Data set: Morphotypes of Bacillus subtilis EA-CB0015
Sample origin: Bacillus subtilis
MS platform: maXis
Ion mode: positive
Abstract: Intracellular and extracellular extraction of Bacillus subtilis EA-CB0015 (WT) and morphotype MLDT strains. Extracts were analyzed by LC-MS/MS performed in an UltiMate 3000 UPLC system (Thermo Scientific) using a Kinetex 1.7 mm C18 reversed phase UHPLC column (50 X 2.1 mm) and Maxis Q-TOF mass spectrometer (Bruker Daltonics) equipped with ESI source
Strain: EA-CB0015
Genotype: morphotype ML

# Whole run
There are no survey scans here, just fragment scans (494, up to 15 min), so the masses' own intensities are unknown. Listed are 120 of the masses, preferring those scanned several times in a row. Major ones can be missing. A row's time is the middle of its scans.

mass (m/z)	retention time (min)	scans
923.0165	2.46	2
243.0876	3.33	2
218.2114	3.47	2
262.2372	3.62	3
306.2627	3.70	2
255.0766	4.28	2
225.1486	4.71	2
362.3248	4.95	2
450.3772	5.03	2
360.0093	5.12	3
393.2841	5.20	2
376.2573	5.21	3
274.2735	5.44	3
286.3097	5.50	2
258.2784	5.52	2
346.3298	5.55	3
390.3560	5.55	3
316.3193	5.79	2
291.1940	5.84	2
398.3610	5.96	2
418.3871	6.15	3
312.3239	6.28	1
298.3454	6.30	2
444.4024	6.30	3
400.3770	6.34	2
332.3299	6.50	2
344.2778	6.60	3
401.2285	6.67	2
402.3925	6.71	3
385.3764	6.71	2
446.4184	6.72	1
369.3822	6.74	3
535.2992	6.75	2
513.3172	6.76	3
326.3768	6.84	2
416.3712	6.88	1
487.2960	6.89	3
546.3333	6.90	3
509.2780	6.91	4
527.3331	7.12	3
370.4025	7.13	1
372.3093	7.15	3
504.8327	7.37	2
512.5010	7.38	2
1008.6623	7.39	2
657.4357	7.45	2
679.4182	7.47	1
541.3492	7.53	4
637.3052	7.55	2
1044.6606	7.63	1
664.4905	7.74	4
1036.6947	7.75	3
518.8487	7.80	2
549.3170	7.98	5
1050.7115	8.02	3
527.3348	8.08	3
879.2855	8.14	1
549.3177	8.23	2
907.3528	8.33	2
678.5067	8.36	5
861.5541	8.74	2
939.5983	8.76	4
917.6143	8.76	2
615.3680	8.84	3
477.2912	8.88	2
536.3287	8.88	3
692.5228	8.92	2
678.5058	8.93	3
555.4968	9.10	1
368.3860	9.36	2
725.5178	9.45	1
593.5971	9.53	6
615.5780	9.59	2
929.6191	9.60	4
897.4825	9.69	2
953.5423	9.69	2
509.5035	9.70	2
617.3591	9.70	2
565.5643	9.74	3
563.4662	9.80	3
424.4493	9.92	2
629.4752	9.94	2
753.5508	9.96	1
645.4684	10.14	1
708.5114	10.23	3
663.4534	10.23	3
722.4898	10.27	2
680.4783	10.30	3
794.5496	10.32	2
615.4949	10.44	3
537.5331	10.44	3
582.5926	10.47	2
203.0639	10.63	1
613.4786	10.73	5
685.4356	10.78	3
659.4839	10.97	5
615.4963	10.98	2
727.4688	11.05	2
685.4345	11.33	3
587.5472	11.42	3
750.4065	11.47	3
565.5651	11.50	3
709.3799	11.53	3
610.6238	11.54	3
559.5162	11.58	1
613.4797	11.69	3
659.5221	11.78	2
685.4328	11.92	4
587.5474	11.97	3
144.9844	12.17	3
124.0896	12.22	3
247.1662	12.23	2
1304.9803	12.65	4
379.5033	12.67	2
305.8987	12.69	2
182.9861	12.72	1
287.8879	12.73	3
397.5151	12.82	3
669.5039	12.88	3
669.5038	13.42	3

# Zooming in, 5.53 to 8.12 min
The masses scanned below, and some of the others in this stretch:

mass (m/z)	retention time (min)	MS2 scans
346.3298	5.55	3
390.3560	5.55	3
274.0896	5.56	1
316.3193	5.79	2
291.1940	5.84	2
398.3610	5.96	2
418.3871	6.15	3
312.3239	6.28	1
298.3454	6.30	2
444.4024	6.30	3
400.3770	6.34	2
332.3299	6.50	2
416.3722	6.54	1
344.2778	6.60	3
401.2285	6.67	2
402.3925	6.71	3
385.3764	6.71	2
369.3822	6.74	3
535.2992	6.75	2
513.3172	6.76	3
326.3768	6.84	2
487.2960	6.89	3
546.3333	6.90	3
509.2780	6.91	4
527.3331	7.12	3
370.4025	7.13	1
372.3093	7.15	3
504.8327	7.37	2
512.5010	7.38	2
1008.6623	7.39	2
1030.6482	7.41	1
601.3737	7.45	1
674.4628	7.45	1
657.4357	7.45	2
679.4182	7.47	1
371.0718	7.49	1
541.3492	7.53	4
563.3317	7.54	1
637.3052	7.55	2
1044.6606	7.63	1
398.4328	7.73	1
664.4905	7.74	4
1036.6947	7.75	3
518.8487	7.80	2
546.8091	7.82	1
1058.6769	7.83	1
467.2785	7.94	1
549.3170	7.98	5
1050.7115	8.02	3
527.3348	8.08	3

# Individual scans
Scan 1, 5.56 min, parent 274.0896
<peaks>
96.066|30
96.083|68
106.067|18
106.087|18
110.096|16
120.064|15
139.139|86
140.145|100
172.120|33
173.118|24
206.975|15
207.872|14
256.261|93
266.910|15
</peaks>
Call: Low-mass fragments fit 106.087 C4H12NO2+. Formula: undetermined. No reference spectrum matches.

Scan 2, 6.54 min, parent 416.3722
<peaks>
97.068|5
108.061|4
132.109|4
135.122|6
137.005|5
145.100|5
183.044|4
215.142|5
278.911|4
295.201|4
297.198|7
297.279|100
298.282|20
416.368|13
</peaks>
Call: Best ion formula, uncertain: C24H50NO4+. This scan alone may not settle the call. Confidence 0.74.
Peaks:
  m/z 297.279 C19H37O2+
  m/z 145.100 C11H13+

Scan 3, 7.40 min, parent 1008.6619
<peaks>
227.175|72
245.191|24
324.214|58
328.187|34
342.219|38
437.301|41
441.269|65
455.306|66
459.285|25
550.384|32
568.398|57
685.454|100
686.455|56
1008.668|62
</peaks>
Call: Likely Surfactin A, CC(C)CCCCCCCC1CC(=O)NC(CCC(=O)O)C(=O)NC(CC(C)C)C(=O)NC(CC(C)C)C(=O)NC(C(C)C)C(=O)NC(CC(=O)O)C(=O)NC(CC(C)C)C(=O)NC(CC(C)C)C(=O)O1 or a close isomer (C51H89N7O13, [M+H]+). Confidence 0.87. Likely class: Peptidomimetics.
Peaks:
  m/z 1008.668 C51H90N7O13+ (precursor)
  m/z 342.219 C20H28N3O2+
  m/z 245.191 C17H25O+
  m/z 227.175 C12H23N2O2+
Ranked candidates for C51H89N7O13 [M+H]+:
  Surfactin A, CC(C)CCCCCCCC1CC(=O)NC(CCC(=O)O)C(=O)NC(CC(C)C)C(=O)NC(CC(C)C)C(=O)NC(C(C)C)C(=O)NC(CC(=O)O)C(=O)NC(CC(C)C)C(=O)NC(CC(C)C)C(=O)O1 0.13
  CCC(C)CCCCCCC1CC(=O)NC(CCC(=O)O)C(=O)NC(CC(C)C)C(=O)NC(CC(C)C)C(=O)NC(C(C)C)C(=O)NC(CC(=O)O)C(=O)NC(CC(C)C)C(=O)NC(CC(C)C)C(=O)O1 0.07
  CCC(C)C1NC(=O)C(CC(C)C)NC(=O)C(CC(=O)O)NC(=O)C(C(C)C)NC(=O)C(CC(C)C)NC(=O)C(CC(C)C)NC(=O)C(CCC(=O)O)NC(=O)CC(CCCCCCCC(C)C)OC1=O 0.05
  something else 0.75

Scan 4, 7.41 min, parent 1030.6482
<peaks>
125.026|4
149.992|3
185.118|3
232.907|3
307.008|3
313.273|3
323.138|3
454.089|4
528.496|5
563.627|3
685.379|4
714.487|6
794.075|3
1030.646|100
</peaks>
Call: Elutes with scan 3, and the two masses fit one molecule, C51H89N7O13, as [M+H]+ there and [M+Na]+ here. Likely Surfactin A, CC(C)CCCCCCCC1CC(=O)NC(CCC(=O)O)C(=O)NC(CC(C)C)C(=O)NC(CC(C)C)C(=O)NC(C(C)C)C(=O)NC(CC(=O)O)C(=O)NC(CC(C)C)C(=O)NC(CC(C)C)C(=O)O1 or a close isomer (C51H89N7O13, [M+Na]+). This scan alone may not settle the call. Confidence 0.76.
Peaks:
  m/z 1030.646 C51H89N7NaO13+ (precursor)
  m/z 185.118 C10H17O3+
  m/z 149.992 C3HN3NaO3+
Ranked candidates for C51H89N7O13 [M+Na]+:
  Surfactin A, CC(C)CCCCCCCC1CC(=O)NC(CCC(=O)O)C(=O)NC(CC(C)C)C(=O)NC(CC(C)C)C(=O)NC(C(C)C)C(=O)NC(CC(=O)O)C(=O)NC(CC(C)C)C(=O)NC(CC(C)C)C(=O)O1 0.31
  CCC(C)CCCCCCC1CC(=O)NC(CCC(=O)O)C(=O)NC(CC(C)C)C(=O)NC(CC(C)C)C(=O)NC(C(C)C)C(=O)NC(CC(=O)O)C(=O)NC(CC(C)C)C(=O)NC(CC(C)C)C(=O)O1 0.07
  Gageostatin C, CCC(C)CC(C)CCCC=CC(=O)NC(CCC(=O)O)C(=O)NC(CC(C)C)C(=O)NC(CC(C)C)C(=O)NC(C(=O)NC(CC(=O)O)C(=O)NC(CC(C)C)C(=O)NC(CC(C)C)C(=O)O)C(C)C 0.03
  something else 0.59

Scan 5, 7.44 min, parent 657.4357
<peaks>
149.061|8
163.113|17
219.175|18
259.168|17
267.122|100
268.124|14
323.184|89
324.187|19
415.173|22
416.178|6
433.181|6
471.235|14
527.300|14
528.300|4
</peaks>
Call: Tentatively CC(C)(C)c1cc(CCC(=O)OCC(CO)(CO)COC(=O)CCc2cc(C(C)(C)C)c(O)c(C(C)(C)C)c2)cc(C(C)(C)C)c1O (C39H60O8, [M+H]+). Confidence 0.65.
Peaks:
  m/z 527.300 C31H43O7+
  m/z 471.235 C27H35O7+
  m/z 415.173 C23H27O7+
  m/z 323.184 C18H27O5+
  m/z 267.122 C14H19O5+
  m/z 259.168 C17H23O2+
  m/z 219.175 C15H23O+
  m/z 163.113 C11H15O+
  m/z 149.061 C9H9O2+
Ranked candidates for C39H60O8 [M+H]+:
  CC(C)(C)c1cc(CCC(=O)OCC(CO)(CO)COC(=O)CCc2cc(C(C)(C)C)c(O)c(C(C)(C)C)c2)cc(C(C)(C)C)c1O 0.65
  CC(C)(C)c1cc(CCC(=O)OCC(C)(COC(=O)CCc2cc(C(C)(C)C)c(O)c(C(C)(C)C)c2)C(O)O)cc(C(C)(C)C)c1O 0.07
  something else 0.28

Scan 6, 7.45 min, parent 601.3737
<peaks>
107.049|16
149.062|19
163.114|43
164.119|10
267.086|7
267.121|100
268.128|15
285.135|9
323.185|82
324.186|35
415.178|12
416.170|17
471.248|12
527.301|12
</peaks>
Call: Ion C35H53O8+, likely [M+H]+ of C35H52O8; structure open. Confidence 0.76.
Peaks:
  m/z 527.301 C31H43O7+ (loss of C4H10O)
  m/z 415.178 C23H27O7+
  m/z 323.185 C18H27O5+
  m/z 285.135 C14H21O6+
  m/z 267.121 C14H19O5+
  m/z 267.086 C13H15O6+
  m/z 107.049 C7H7O+
Ranked candidates for C35H52O8 [M+H]+:
  CC(C)(C)c1cc(CCC(=O)OCC(CO)(CO)COC(=O)CCc2cc(C(C)(C)C)c(O)c(C(C)(C)C)c2)ccc1O (in silico) 0.12
  something else 0.88

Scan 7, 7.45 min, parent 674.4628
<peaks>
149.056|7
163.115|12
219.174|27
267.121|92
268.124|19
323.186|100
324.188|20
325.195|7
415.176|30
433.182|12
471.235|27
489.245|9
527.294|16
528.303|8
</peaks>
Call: Appears at about the same time as scan 5, and together they fit one molecule, C39H60O8, as [M+H]+ there and [M+NH4]+ here. [M+NH4]+ of C39H60O8, probably CC(C)(C)c1cc(CCC(=O)OCC(CO)(CO)COC(=O)CCc2cc(C(C)(C)C)c(O)c(C(C)(C)C)c2)cc(C(C)(C)C)c1O. Confidence 0.74.
Peaks:
  m/z 325.195 C25H25+
  m/z 323.186 C18H27O5+
  m/z 267.121 C14H19O5+
  m/z 219.174 C15H23O+ (*Cc1cc(C(C)(C)C)c(O)c(C(C)(C)C)c1)
Ranked candidates for C39H60O8 [M+NH4]+:
  CC(C)(C)c1cc(CCC(=O)OCC(CO)(CO)COC(=O)CCc2cc(C(C)(C)C)c(O)c(C(C)(C)C)c2)cc(C(C)(C)C)c1O 0.74
  something else 0.26

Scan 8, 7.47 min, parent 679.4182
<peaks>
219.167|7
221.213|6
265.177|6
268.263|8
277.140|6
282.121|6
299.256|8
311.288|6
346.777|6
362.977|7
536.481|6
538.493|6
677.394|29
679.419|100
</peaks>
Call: Appears at about the same time as scan 7, and the two masses fit one molecule, C39H60O8, as [M+NH4]+ there and [M+Na]+ here. So this ion is probably C39H60NaO8+.

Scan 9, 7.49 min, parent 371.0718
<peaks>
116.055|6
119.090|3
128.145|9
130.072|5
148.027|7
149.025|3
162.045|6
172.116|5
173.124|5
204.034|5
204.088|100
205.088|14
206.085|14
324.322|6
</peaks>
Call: Low-mass fragments fit 128.145 C8H18N+. Formula candidates: C15H19N2O5S2+ 0.20. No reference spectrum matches.

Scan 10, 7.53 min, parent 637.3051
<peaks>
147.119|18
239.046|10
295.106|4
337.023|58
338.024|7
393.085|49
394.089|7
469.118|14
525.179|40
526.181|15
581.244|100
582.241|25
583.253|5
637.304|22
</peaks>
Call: Best ion formula, uncertain: C33H51O8P2+. Confidence 0.58.
Peaks:
  m/z 637.304 C33H51O8P2+ (precursor)
  m/z 581.244 C29H43O8P2+ (loss of C4H8)
  m/z 525.179 C25H35O8P2+
  m/z 469.118 C21H27O8P2+
  m/z 393.085 C15H23O8P2+
Ranked candidates for C33H50O8P2 [M+H]+:
  CC(C)(C)c1ccc(OP2(=O)OCC3(CO2)COP(=O)(Oc2ccc(C(C)(C)C)cc2C(C)(C)C)OC3)c(C(C)(C)C)c1 0.47
  something else 0.53

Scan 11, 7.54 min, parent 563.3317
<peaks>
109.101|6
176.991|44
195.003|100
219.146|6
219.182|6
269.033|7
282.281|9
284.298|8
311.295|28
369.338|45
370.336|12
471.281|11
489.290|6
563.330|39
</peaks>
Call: A weak lead: LPG 20:0, C26H53O9P, [M+Na]+. Confidence 0.51.
Peaks:
  m/z 563.330 C26H53NaO9P+ (precursor)
  m/z 369.338 C23H45O3+
  m/z 311.295 C20H39O2+
  m/z 195.003 C3H9NaO6P+
  m/z 176.991 C3H7NaO5P+
  m/z 109.101 C8H13+

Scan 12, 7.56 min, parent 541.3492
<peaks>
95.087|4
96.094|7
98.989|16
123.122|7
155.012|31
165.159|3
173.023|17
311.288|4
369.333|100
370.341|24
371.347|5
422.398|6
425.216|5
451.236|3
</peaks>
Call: Elutes with scan 11, and the two masses fit one molecule, C26H53O9P, as [M+Na]+ there and [M+H]+ here. A weak lead: LPG 20:0, C26H53O9P, [M+H]+. Confidence 0.62.

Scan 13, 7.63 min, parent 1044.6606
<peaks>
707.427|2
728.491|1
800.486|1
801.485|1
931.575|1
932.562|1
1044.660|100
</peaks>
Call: Likely Surfactin B, CC(C)CCCCCCCCC1CC(=O)NC(CCC(=O)O)C(=O)NC(CC(C)C)C(=O)NC(CC(C)C)C(=O)NC(C(C)C)C(=O)NC(CC(=O)O)C(=O)NC(CC(C)C)C(=O)NC(CC(C)C)C(=O)O1 or a close isomer (C52H91N7O13, [M+Na]+). This scan alone may not settle the call. Confidence 0.84.
Ranked candidates for C52H91N7O13 [M+Na]+:
  Surfactin B, CC(C)CCCCCCCCC1CC(=O)NC(CCC(=O)O)C(=O)NC(CC(C)C)C(=O)NC(CC(C)C)C(=O)NC(C(C)C)C(=O)NC(CC(=O)O)C(=O)NC(CC(C)C)C(=O)NC(CC(C)C)C(=O)O1 0.22
  Surfactin, CCCCCCCCCCCC1CC(=O)NC(CCC(=O)O)C(=O)NC(CC(C)C)C(=O)NC(CC(C)C)C(=O)NC(C(C)C)C(=O)NC(CC(=O)O)C(=O)NC(CC(C)C)C(=O)NC(CC(C)C)C(=O)O1 0.08
  [Leu4]Surfactin, CC(C)CCCCCCCC1CC(=O)NC(CCC(=O)O)C(=O)NC(CC(C)C)C(=O)NC(CC(C)C)C(=O)NC(CC(C)C)C(=O)NC(CC(=O)O)C(=O)NC(CC(C)C)C(=O)NC(CC(C)C)C(=O)O1 0.04
  something else 0.66

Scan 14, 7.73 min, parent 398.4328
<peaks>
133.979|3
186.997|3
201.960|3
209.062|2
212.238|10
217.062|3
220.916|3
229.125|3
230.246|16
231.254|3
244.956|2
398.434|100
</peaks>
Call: Best ion formula, uncertain: C26H56NO+. This scan alone may not settle the call.

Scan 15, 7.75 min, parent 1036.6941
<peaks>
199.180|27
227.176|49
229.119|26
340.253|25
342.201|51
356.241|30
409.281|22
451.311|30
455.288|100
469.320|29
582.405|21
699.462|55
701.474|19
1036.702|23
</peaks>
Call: Ion C53H94N7O13+, likely [M+H]+ of C53H93N7O13; structure open. Confidence 0.87.
Peaks:
  m/z 1036.702 C53H94N7O13+ (precursor)
  m/z 340.253 C20H30N5+
  m/z 227.176 C12H23N2O2+

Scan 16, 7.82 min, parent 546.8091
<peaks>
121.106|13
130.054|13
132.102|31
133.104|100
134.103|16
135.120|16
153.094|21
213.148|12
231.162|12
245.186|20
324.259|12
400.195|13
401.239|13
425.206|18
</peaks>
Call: Formula: undetermined. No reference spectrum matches.

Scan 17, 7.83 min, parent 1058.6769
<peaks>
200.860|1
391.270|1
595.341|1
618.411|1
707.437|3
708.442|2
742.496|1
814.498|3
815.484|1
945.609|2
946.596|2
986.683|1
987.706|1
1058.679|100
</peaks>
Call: Best ion formula, uncertain: C53H93N7NaO13+. Confidence 0.55.

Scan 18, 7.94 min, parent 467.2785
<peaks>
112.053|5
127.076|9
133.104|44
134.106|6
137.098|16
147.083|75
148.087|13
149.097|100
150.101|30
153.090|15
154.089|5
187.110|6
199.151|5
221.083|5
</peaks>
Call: Best ion formula, uncertain: C29H39O5+. This scan alone may not settle the call. Much of the strong signal is not assigned to this ion.

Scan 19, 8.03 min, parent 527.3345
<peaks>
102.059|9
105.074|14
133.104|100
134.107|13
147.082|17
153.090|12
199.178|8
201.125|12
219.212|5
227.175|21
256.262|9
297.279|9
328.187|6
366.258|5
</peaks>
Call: Best ion formula, uncertain: C32H47O6+. This scan alone may not settle the call. Much of the strong signal is not assigned to this ion.

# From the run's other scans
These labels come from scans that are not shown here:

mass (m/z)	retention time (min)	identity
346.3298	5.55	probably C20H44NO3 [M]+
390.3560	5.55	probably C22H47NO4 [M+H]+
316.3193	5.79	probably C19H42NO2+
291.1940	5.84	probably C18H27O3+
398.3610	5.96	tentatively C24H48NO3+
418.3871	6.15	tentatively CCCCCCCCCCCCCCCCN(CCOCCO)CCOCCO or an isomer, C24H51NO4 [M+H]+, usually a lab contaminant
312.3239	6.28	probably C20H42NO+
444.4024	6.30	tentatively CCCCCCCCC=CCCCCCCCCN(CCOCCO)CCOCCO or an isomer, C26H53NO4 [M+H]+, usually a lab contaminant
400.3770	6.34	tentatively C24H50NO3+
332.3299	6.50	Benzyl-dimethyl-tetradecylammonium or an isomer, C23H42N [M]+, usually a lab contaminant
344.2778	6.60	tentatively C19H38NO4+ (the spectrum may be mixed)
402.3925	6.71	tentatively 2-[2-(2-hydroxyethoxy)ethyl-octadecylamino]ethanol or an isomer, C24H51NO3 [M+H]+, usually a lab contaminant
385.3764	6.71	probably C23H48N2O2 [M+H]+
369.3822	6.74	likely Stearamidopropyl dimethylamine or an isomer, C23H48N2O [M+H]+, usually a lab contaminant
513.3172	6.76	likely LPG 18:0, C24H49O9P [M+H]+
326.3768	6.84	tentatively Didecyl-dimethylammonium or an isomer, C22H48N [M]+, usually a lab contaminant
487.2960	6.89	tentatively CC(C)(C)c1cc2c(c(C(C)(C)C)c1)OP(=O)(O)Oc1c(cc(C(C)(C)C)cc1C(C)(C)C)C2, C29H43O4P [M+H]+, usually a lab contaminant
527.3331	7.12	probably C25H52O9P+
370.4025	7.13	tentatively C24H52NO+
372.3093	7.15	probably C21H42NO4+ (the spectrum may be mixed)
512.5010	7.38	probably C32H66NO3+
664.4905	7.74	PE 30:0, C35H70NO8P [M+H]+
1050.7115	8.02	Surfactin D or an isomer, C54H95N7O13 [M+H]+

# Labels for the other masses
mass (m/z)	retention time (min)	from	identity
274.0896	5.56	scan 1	unassigned
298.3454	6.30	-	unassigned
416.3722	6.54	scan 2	tentatively C24H50NO4+
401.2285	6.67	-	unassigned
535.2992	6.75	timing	probably [M+Na]+ of the molecule that gives 513.3172 (likely LPG 18:0)
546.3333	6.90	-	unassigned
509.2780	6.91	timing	probably [M+Na]+ of the molecule that gives 487.2960 (C29H43O4P), usually a lab contaminant
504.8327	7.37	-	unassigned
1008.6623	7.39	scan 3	likely Surfactin A or an isomer, C51H89N7O13 [M+H]+
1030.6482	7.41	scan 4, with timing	probably [M+Na]+ of the molecule that gives 1008.6623 (likely Surfactin A or an isomer)
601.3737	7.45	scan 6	probably C35H52O8 [M+H]+
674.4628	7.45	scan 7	likely CC(C)(C)c1cc(CCC(=O)OCC(CO)(CO)COC(=O)CCc2cc(C(C)(C)C)c(O)c(C(C)(C)C)c2)cc(C(C)(C)C)c1O, C39H60O8 [M+NH4]+, usually a lab contaminant
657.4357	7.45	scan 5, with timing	probably [M+H]+ of the molecule that gives 674.4628 (C39H60O8), usually a lab contaminant
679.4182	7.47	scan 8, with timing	probably [M+Na]+ of the molecule that gives 674.4628 (C39H60O8), usually a lab contaminant
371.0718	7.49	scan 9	unassigned
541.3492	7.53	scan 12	tentatively LPG 20:0, C26H53O9P [M+H]+
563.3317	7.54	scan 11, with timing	probably [M+Na]+ of the molecule that gives 541.3492 (tentatively LPG 20:0)
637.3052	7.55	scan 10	tentatively C33H51O8P2+
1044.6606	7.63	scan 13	likely Surfactin B or an isomer, C52H91N7O13 [M+Na]+
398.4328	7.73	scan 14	tentatively C26H56NO+
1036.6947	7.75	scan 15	probably C53H93N7O13 [M+H]+
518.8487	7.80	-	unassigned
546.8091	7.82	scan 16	unassigned
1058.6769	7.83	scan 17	tentatively C53H93N7NaO13+
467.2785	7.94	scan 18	tentatively C29H39O5+ (the spectrum may be mixed)
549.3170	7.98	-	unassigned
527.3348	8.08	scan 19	tentatively C32H47O6+ (the spectrum may be mixed)

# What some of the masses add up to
- At 6.76 min, 2 masses probably come from one molecule, likely LPG 18:0 (C24H49O9P): 513.3172 [M+H]+ and 535.2992 [M+Na]+.
- At 6.89 min, 2 masses probably come from one molecule, tentatively CC(C)(C)c1cc2c(c(C(C)(C)C)c1)OP(=O)(O)Oc1c(cc(C(C)(C)C)cc1C(C)(C)C)C2 (C29H43O4P), usually a lab contaminant: 487.2960 [M+H]+ and 509.2780 [M+Na]+.
- At 7.39 min, 2 masses probably come from one molecule, likely Surfactin A or an isomer (C51H89N7O13): 1008.6623 [M+H]+ and 1030.6482 [M+Na]+.
- At 7.45 min, 3 masses probably come from one molecule, likely CC(C)(C)c1cc(CCC(=O)OCC(CO)(CO)COC(=O)CCc2cc(C(C)(C)C)c(O)c(C(C)(C)C)c2)cc(C(C)(C)C)c1O (C39H60O8), usually a lab contaminant: 674.4628 [M+NH4]+, 657.4357 [M+H]+ and 679.4182 [M+Na]+.
- At 7.53 min, 2 masses probably come from one molecule, tentatively LPG 20:0 (C26H53O9P): 541.3492 [M+H]+ and 563.3317 [M+Na]+.